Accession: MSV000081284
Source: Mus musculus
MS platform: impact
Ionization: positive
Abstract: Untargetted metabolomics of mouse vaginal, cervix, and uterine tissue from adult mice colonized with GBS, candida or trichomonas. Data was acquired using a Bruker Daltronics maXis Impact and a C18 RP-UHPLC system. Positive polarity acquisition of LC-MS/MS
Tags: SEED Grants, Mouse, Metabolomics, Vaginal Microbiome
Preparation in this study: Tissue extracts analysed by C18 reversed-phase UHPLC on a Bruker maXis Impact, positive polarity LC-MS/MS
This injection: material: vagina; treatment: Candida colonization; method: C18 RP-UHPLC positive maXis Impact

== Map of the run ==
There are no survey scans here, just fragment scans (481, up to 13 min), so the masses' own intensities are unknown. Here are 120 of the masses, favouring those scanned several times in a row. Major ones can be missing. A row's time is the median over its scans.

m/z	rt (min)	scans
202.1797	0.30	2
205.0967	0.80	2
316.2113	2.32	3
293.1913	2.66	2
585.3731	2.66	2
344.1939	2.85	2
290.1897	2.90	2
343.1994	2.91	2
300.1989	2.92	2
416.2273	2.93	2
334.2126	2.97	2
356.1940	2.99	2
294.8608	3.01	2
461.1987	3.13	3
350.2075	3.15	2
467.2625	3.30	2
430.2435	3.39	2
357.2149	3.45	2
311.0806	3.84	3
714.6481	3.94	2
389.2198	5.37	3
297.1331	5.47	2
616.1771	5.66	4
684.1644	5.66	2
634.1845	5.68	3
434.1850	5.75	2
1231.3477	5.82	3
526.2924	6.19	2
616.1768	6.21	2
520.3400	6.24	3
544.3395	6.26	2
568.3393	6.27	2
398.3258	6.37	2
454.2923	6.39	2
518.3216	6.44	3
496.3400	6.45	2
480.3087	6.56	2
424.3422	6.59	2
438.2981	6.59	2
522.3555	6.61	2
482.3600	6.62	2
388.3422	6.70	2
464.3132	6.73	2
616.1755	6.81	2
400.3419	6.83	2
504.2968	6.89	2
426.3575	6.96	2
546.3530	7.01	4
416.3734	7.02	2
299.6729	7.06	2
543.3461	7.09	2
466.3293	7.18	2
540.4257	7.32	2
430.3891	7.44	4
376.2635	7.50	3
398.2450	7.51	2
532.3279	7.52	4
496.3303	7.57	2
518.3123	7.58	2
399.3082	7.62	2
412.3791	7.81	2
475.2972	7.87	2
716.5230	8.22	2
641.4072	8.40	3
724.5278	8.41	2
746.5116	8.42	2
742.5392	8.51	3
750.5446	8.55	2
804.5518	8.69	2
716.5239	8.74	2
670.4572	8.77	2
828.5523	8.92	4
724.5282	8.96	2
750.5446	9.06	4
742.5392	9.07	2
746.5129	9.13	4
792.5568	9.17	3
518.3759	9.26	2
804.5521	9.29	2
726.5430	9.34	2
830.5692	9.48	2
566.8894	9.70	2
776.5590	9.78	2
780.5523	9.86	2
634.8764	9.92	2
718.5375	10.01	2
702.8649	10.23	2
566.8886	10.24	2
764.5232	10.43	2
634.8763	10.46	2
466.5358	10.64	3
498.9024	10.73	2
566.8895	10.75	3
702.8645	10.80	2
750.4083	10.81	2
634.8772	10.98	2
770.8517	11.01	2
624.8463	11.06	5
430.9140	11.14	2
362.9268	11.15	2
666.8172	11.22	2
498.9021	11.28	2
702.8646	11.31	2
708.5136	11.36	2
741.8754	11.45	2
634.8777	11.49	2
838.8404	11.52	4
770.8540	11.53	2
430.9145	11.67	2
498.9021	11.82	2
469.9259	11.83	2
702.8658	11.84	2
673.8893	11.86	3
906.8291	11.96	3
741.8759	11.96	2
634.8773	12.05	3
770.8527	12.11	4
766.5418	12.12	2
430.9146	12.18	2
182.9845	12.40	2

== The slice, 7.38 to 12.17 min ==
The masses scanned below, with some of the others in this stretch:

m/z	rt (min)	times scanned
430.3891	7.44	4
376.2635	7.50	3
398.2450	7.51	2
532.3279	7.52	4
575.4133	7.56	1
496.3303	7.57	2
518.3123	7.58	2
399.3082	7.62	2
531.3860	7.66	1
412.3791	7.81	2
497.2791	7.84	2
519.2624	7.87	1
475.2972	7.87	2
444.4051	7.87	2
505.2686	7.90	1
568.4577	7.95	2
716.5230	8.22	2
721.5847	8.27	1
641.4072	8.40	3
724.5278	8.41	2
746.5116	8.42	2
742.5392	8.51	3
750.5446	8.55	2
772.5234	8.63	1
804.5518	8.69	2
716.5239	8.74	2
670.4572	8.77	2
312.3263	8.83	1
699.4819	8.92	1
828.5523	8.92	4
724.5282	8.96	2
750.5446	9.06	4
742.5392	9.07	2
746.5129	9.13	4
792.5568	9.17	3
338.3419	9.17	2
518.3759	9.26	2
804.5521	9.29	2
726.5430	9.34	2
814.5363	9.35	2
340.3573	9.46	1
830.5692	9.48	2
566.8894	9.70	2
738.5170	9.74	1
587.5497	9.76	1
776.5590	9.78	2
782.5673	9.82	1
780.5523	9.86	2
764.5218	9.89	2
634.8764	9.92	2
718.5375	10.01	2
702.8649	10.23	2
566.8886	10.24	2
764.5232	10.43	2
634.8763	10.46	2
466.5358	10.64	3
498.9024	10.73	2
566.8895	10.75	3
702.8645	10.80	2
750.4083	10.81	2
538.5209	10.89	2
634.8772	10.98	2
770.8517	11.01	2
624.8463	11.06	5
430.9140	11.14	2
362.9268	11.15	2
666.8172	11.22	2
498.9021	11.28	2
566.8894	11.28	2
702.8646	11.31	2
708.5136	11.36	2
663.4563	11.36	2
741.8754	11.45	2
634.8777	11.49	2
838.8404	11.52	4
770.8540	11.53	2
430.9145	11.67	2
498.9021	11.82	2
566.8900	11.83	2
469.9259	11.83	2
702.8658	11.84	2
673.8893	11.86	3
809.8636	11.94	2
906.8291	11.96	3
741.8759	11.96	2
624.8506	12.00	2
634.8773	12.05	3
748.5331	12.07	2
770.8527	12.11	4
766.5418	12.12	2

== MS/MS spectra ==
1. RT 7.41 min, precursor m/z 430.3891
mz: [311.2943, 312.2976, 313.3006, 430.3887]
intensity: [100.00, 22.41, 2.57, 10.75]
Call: Tentatively bis(2-hydroxyethyl)-methyl-(2-octadecanoyloxyethyl)azanium, CCCCCCCCCCCCCCCCCC(=O)OCC[N+](C)(CCO)CCO or a related isomer (C25H52NO4, [M]+). (p = 0.62).
Fragment ions:
- 311.2943: C20H39O2+
- 430.3887: C25H52NO4+ precursor

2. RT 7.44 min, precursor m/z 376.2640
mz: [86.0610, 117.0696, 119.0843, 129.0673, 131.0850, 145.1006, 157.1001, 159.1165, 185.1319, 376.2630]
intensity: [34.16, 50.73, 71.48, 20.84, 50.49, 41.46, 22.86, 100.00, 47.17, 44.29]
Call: Likely formula C26H33NO ([M+H]+, ion C26H34NO+). (p = 0.86).
Fragment ions:
- 117.0696: C9H9+
- 119.0843: C9H11+
- 131.0850: C10H11+
- 145.1006: C11H13+
- 157.1001: C12H13+
- 159.1165: C12H15+
- 185.1319: C14H17+
- 376.2630: C26H34NO+ precursor

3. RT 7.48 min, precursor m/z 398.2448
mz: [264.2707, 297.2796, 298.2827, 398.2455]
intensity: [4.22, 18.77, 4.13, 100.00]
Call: Comes out with scan 2, and the two masses fit one molecule, C26H33NO, as [M+H]+ there and [M+Na]+ here. So this ion is probably C26H33NNaO+.

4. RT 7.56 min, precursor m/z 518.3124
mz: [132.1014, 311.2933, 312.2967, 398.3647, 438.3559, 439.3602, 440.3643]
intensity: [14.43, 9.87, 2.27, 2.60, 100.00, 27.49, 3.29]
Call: Likely formula C24H49NO7S ([M+Na]+, ion C24H49NNaO7S+). (p = 0.89).
Chance of each structure for C24H49NO7S [M+Na]+:
- CCCCCCCCCCCCCCCCCC(=O)OCCN(CCO)CCOS(=O)(=O)O (in silico) (21%)
- other (79%)
Fragment ions:
- 132.1014: C6H14NO2+
- 311.2933: C20H39O2+
- 438.3559: C24H49NNaO4+ (SO3 lost)

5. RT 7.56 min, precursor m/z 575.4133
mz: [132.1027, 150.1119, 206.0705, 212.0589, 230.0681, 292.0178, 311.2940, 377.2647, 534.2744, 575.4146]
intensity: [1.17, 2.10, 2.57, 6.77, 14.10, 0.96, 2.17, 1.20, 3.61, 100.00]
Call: Best ion formula, uncertain: C29H60NaO9+. Another ion of the same compound would help confirm this.

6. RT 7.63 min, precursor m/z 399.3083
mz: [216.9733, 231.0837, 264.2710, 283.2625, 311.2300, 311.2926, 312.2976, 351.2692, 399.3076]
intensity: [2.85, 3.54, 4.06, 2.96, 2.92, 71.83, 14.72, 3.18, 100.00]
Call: Candidate ion formulas, none certain: C23H43O5+ 0.16. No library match.

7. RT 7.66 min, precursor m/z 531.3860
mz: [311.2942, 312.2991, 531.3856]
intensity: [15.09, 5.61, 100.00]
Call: Likely formula C27H56O8 ([M+Na]+, ion C27H56NaO8+). (p = 0.71). Likely class: Organooxygen compounds. Another ion of the same compound would help confirm this.
Fragment ions:
- 311.2942: C20H39O2+
- 531.3856: C27H56NaO8+ precursor

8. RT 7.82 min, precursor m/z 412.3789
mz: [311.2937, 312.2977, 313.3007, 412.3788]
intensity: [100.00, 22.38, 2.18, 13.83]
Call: Best ion formula, uncertain: C25H50NO3+. (p = 0.74).
Chance of each structure for C25H50NO3 [M]+:
- 2-(4-methylmorpholin-4-ium-4-yl)ethyl octadecanoate, CCCCCCCCCCCCCCCCCC(=O)OCC[N+]1(C)CCOCC1 (24%)
- other (76%)
Fragment ions:
- 311.2937: C20H39O2+
- 412.3788: C25H50NO3+ precursor

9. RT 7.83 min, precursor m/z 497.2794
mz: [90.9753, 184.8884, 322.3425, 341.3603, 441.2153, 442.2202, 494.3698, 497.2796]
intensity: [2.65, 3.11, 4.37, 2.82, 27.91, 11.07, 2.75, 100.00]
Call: [M+H]+ of C24H40N4O5S; best candidate, uncertain: Cc1c(C)c(S(=O)(=O)NC(N)=NCCCC(N)C(=O)OC(C)(C)C)c(C)c2c1OC(C)(C)CC2. A better scan would help confirm this. (p = 0.53).
Chance of each structure for C24H40N4O5S [M+H]+:
- Cc1c(C)c(S(=O)(=O)NC(N)=NCCCC(N)C(=O)OC(C)(C)C)c(C)c2c1OC(C)(C)CC2 (53%)
- other (47%)
Fragment ions:
- 441.2153: C20H33N4O5S+ (C4H8 lost)
- 497.2796: C24H41N4O5S+ precursor

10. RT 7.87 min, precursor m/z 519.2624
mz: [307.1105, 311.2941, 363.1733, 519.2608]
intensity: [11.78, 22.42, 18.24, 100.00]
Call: Comes out with scan 9, and together they fit one molecule, C24H40N4O5S, as [M+H]+ there and [M+Na]+ here. From this scan alone: Best ion formula, uncertain: C32H36N2NaO3+. Another ion of the same compound would help confirm this. (p = 0.78)

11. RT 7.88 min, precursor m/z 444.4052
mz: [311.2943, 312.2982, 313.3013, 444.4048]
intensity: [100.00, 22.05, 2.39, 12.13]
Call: Best ion formula, uncertain: C26H54NO4+. (p = 0.68).
Chance of each structure for C26H54NO4 [M]+:
- CCCCCCCCCCCCCCCCCC(=O)OCC[N+](C)(C)CCOCCO (in silico) (11%)
- other (89%)
Fragment ions:
- 311.2943: C20H39O2+
- 444.4048: C26H54NO4+ precursor

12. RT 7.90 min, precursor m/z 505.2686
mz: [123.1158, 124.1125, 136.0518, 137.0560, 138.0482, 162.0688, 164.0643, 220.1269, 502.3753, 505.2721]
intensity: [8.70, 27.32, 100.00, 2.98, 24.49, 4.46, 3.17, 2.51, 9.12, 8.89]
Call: By mass alone: 124.1125 C8H14N+, 123.1158 C9H15+. Formula: undetermined. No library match.

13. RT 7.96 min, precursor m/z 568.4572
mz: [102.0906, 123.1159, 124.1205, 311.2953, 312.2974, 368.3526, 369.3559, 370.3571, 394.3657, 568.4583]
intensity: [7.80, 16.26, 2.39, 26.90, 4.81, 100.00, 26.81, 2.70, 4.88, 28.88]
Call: Likely formula C33H61NO6 ([M+H]+, ion C33H62NO6+). (p = 0.85).
Chance of each structure for C33H61NO6 [M+H]+:
- CCCCCCCCCCCCCCCCCC(=O)OCCN1C(C)(C)CC(OC(=O)CCC(=O)O)CC1(C)C (in silico) (21%)
- other (79%)
Fragment ions:
- 102.0906: C5H12NO+
- 123.1159: C9H15+
- 311.2953: C20H39O2+
- 368.3526: C23H46NO2+
- 394.3657: C25H48NO2+
- 568.4583: C33H62NO6+ precursor

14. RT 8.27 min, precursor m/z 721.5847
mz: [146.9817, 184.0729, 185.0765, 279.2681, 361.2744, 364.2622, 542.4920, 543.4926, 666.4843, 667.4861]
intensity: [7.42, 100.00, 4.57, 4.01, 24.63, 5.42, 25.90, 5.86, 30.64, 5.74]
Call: Tentatively the lipid PC O-31:1 (C39H78NO7P, [M+NH4]+). (p = 0.54).
Fragment ions:
- 184.0729: C5H15NO4P+
- 279.2681: C19H35O+
- 542.4920: C36H64NO2+

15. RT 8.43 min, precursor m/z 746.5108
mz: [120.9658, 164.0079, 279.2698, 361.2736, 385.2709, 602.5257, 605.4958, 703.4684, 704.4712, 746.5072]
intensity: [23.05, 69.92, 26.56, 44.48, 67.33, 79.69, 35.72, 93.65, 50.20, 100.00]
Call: Best ion formula, uncertain: C41H74NNaO7P+. (p = 0.72). Likely class: Glycerophospholipids.
Fragment ions:
- 164.0079: C2H8NNaO4P+
- 361.2736: C23H37O3+
- 703.4684: C39H69NaO7P+ (C2H5N lost)
- 704.4712: C39H70NaO7P+•

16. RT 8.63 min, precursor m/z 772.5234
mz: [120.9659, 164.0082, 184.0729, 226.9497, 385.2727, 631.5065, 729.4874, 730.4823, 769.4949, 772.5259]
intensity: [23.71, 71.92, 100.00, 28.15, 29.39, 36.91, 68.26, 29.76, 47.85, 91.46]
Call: Best ion formula, uncertain: C43H76NNaO7P+. (p = 0.69). Likely class: Glycerophospholipids.
Fragment ions:
- 164.0082: C2H8NNaO4P+
- 772.5259: C43H76NNaO7P+ precursor

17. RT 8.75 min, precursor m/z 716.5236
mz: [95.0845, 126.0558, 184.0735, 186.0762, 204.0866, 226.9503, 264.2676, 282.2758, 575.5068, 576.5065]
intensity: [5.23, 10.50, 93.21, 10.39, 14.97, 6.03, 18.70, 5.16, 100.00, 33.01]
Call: Composition C39H75NO8P+; not identified further. A better scan would help confirm this.

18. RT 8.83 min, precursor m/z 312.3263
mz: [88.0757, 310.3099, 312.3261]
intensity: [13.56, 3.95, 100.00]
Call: Likely formula C20H41NO ([M+H]+, ion C20H42NO+). (p = 0.82).
Chance of each structure for C20H41NO [M+H]+:
- 4-hexadecylmorpholine, CCCCCCCCCCCCCCCCN1CCOCC1 (34%)
- other (66%)
Fragment ions:
- 88.0757: C4H10NO+
- 312.3261: C20H42NO+ precursor

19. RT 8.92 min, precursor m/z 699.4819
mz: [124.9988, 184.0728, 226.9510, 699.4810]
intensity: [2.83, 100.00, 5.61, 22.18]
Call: Candidate ion formulas, none certain: C34H73N2O8P2+ 0.13. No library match.

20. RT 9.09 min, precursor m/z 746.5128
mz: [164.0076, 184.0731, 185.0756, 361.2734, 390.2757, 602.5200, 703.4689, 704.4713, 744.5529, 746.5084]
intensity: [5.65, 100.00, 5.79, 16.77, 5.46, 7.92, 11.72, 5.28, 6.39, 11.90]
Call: Best ion formula, uncertain: C41H74NNaO7P+. (p = 0.59).
Fragment ions:
- 164.0076: C2H8NNaO4P+
- 361.2734: C23H37O3+
- 703.4689: C39H69NaO7P+ (C2H5N lost)
- 746.5084: C41H74NNaO7P+ precursor

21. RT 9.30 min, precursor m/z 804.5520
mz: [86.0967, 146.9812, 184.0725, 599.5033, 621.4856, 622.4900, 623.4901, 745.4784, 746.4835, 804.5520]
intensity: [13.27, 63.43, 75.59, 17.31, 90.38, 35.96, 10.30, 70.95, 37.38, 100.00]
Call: Tentatively the lipid PC 36:4 (C44H80NO8P, [M+Na]+). (p = 0.61).
Fragment ions:
- 86.0967: C5H12N+
- 146.9812: C2H5NaO4P+
- 745.4784: C41H71NaO8P+ (C3H9N lost)
- 746.4835: C41H72NaO8P+•
- 804.5520: C44H80NNaO8P+ precursor

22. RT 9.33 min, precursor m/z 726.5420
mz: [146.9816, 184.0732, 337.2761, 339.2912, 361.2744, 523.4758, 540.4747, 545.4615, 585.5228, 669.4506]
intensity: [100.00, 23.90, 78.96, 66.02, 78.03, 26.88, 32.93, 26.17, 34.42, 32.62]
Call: Composition C41H77NO7P+; not identified further. (p = 0.93). Likely class: Glycerophospholipids.
Fragment ions:
- 184.0732: C5H15NO4P+
- 337.2761: C24H35N+•
- 339.2912: C24H37N+•
- 361.2744: C23H37O3+
- 523.4758: C36H61NO+•
- 540.4747: C36H62NO2+
- 585.5228: C39H69O3+

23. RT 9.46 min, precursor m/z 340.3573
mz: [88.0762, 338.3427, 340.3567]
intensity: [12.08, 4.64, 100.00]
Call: Likely formula C22H45NO ([M+H]+, ion C22H46NO+). (p = 0.93).
Chance of each structure for C22H45NO [M+H]+:
- 4-octadecylmorpholine, CCCCCCCCCCCCCCCCCCN1CCOCC1 (15%)
- N-octadecylbutanamide, CCCCCCCCCCCCCCCCCCNC(=O)CCC (4%)
- other (81%)
Fragment ions:
- 88.0762: C4H10NO+
- 340.3567: C22H46NO+ precursor

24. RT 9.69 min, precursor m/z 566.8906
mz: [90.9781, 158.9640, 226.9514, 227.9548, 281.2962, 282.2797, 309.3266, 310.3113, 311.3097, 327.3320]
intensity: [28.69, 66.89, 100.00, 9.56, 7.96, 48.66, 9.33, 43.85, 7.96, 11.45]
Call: Reads as salt cluster ion. (p = 0.82)

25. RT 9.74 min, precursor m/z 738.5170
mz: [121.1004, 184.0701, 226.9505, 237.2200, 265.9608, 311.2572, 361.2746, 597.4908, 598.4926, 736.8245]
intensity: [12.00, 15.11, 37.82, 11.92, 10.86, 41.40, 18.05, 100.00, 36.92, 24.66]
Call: By mass alone: 121.1004 C9H13+. Formula: undetermined. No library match.

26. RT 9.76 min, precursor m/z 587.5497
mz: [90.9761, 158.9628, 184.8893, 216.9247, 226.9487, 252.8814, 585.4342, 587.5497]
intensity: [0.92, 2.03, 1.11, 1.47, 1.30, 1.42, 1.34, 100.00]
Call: Reads as inorganic or metal-containing ion. (p = 0.80)

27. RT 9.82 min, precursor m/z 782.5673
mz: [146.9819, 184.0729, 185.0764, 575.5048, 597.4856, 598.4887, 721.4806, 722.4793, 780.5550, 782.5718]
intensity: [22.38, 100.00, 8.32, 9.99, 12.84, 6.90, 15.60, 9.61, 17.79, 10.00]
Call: Best ion formula, uncertain: C44H81NO8P+. (p = 0.70). Likely class: Glycerophospholipids.
Fragment ions:
- 184.0729: C5H15NO4P+
- 575.5048: C37H67O4+
- 782.5718: C44H81NO8P+ precursor

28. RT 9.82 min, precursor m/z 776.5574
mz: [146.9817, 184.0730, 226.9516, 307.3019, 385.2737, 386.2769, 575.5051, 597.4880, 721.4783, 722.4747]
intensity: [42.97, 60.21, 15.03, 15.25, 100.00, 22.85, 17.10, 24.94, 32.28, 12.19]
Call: Composition C45H79NO7P+; not identified further. A better scan would help confirm this. (p = 0.95).
Fragment ions:
- 184.0730: C5H15NO4P+
- 385.2737: C25H37O3+

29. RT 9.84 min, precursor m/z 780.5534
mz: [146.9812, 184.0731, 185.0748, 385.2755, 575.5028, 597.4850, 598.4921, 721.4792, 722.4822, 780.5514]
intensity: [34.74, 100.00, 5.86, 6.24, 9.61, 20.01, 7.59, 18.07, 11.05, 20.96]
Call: Best ion formula, uncertain: C42H80NNaO8P+. (p = 0.62). Likely class: Glycerophospholipids.
Fragment ions:
- 146.9812: C2H5NaO4P+
- 721.4792: C39H71NaO8P+ (C3H9N lost)
- 722.4822: C39H72NaO8P+•
- 780.5514: C42H80NNaO8P+ precursor

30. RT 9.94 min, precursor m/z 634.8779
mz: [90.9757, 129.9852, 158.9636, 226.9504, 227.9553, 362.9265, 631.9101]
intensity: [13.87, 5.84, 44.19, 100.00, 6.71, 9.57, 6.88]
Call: Reads as salt cluster ion. (p = 0.80)

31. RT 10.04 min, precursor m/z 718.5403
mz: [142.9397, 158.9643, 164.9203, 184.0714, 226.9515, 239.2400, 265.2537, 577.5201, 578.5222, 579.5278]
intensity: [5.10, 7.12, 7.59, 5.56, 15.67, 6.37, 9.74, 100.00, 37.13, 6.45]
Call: Composition C39H77NO8P+; not identified further. (p = 0.96). Likely class: Glycerophospholipids. A better scan would help confirm this.
Fragment ions:
- 265.2537: C18H33O+
- 577.5201: C37H69O4+

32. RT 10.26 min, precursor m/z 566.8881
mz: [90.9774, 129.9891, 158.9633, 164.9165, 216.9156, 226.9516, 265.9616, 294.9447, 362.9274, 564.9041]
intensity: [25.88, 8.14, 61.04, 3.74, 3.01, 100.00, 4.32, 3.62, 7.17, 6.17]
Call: Reads as salt cluster ion. (p = 0.80)

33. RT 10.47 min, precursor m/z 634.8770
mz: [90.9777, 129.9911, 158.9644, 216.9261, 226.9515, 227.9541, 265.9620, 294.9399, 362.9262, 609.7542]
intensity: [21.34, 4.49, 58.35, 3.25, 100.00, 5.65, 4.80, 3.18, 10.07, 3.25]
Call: Reads as salt cluster ion. (p = 0.80)

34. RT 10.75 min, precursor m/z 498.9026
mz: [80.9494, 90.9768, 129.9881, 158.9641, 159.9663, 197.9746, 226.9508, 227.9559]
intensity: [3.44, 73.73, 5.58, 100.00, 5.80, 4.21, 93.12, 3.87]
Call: Reads as salt cluster ion. (p = 0.96)

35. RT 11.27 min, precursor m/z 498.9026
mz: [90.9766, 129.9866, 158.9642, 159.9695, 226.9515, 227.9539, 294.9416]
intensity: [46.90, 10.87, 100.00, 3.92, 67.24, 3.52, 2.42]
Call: Reads as salt cluster ion. (p = 0.96)

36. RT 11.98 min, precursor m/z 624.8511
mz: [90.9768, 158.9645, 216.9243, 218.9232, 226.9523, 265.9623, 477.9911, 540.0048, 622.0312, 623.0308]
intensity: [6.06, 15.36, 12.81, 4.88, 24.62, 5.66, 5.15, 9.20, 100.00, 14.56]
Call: Reads as inorganic or metal-containing ion. A better scan would help confirm this. (p = 0.55)

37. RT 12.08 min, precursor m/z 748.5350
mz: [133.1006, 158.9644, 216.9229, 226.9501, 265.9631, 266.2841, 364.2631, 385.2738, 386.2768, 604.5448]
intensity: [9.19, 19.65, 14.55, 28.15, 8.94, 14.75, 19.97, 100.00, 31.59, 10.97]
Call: By mass alone: 133.1006 C10H13+. Formula: undetermined. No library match.

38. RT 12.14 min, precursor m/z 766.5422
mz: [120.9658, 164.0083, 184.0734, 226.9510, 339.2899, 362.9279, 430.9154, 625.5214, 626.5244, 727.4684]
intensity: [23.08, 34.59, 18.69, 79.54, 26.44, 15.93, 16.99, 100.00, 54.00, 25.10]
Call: Composition C43H77NO8P+; not identified further.

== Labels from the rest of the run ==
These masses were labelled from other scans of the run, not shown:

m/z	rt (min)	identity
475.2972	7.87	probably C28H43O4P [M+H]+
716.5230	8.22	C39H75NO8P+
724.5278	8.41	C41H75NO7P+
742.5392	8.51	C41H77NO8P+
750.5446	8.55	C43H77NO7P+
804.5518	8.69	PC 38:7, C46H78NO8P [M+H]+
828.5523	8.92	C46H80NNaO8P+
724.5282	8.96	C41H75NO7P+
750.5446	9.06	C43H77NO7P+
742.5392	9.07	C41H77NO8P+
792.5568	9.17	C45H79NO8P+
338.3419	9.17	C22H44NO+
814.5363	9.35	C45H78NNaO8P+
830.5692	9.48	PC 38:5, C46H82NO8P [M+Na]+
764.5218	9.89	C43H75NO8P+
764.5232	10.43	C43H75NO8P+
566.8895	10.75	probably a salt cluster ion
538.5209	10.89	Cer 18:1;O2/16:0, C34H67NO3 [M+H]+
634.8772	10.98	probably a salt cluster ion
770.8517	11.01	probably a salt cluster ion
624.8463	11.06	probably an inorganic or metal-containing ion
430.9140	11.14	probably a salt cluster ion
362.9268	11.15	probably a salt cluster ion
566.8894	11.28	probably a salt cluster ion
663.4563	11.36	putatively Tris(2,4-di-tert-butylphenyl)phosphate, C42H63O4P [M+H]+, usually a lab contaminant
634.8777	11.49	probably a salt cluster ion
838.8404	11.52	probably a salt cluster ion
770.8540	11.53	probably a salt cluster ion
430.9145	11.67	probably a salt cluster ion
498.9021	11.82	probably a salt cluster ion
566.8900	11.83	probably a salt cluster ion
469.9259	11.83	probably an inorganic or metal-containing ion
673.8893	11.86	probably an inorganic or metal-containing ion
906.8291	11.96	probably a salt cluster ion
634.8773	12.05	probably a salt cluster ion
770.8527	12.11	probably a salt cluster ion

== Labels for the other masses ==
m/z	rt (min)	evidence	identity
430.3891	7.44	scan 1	tentatively bis(2-hydroxyethyl)-methyl-(2-octadecanoyloxyethyl)azanium or an isomer, C25H52NO4 [M]+, usually a lab contaminant
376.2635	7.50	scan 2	probably C26H33NO [M+H]+
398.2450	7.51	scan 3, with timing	probably [M+Na]+ of the molecule that gives 376.2635 (C26H33NO)
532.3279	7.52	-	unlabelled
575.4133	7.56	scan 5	tentatively C29H60NaO9+
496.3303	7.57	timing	probably [M+H]+ of the molecule that gives 518.3123 (C24H49NO7S)
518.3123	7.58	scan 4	probably C24H49NO7S [M+Na]+
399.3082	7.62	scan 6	unlabelled
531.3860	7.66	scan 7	probably C27H56O8 [M+Na]+
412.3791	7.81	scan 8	tentatively C25H50NO3+
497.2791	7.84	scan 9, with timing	tentatively Cc1c(C)c(S(=O)(=O)NC(N)=NCCCC(N)C(=O)OC(C)(C)C)c(C)c2c1OC(C)(C)CC2, C24H40N4O5S [M+H]+, though it may just be [M+Na]+ of the molecule that gives 475.2972 (C28H43O4P)
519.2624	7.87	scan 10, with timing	tentatively C32H36N2NaO3+, though it may just be [M+Na]+ of the molecule that gives 497.2791 (C24H40N4O5S)
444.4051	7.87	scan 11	tentatively C26H54NO4+
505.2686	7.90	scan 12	unlabelled
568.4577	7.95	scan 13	probably C33H61NO6 [M+H]+
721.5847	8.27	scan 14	tentatively PC O-31:1, C39H78NO7P [M+NH4]+
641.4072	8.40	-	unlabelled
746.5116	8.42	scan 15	tentatively C41H74NNaO7P+
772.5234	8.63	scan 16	tentatively C43H76NNaO7P+
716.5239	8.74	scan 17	probably C39H75NO8P+
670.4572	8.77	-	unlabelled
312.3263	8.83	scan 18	probably C20H41NO [M+H]+
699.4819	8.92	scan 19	unlabelled
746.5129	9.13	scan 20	tentatively C41H74NNaO7P+
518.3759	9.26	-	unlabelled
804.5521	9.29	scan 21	tentatively PC 36:4, C44H80NO8P [M+Na]+
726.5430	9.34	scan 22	C41H77NO7P+
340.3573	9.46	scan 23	probably C22H45NO [M+H]+
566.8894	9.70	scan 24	probably a salt cluster ion
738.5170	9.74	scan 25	unlabelled
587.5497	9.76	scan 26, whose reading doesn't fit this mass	unlabelled
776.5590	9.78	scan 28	probably C45H79NO7P+
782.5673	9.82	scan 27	tentatively C44H81NO8P+
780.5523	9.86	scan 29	tentatively C42H80NNaO8P+
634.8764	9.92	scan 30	probably a salt cluster ion
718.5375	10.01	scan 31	probably C39H77NO8P+
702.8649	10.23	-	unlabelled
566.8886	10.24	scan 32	probably a salt cluster ion
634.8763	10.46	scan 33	probably a salt cluster ion
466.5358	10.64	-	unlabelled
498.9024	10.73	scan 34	probably a salt cluster ion
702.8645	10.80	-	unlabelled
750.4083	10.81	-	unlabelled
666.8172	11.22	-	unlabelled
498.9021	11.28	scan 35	probably a salt cluster ion
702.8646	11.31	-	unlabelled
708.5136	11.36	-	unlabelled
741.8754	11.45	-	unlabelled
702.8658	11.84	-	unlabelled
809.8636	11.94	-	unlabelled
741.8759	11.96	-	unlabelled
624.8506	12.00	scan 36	probably an inorganic or metal-containing ion
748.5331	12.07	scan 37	unlabelled
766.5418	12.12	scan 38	probably C43H77NO8P+

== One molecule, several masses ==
- At 7.50 min, 2 masses probably come from one molecule, C26H33NO: 376.2635 [M+H]+ and 398.2450 [M+Na]+.
- At 7.58 min, 2 masses probably come from one molecule, C24H49NO7S: 518.3123 [M+Na]+ and 496.3303 [M+H]+.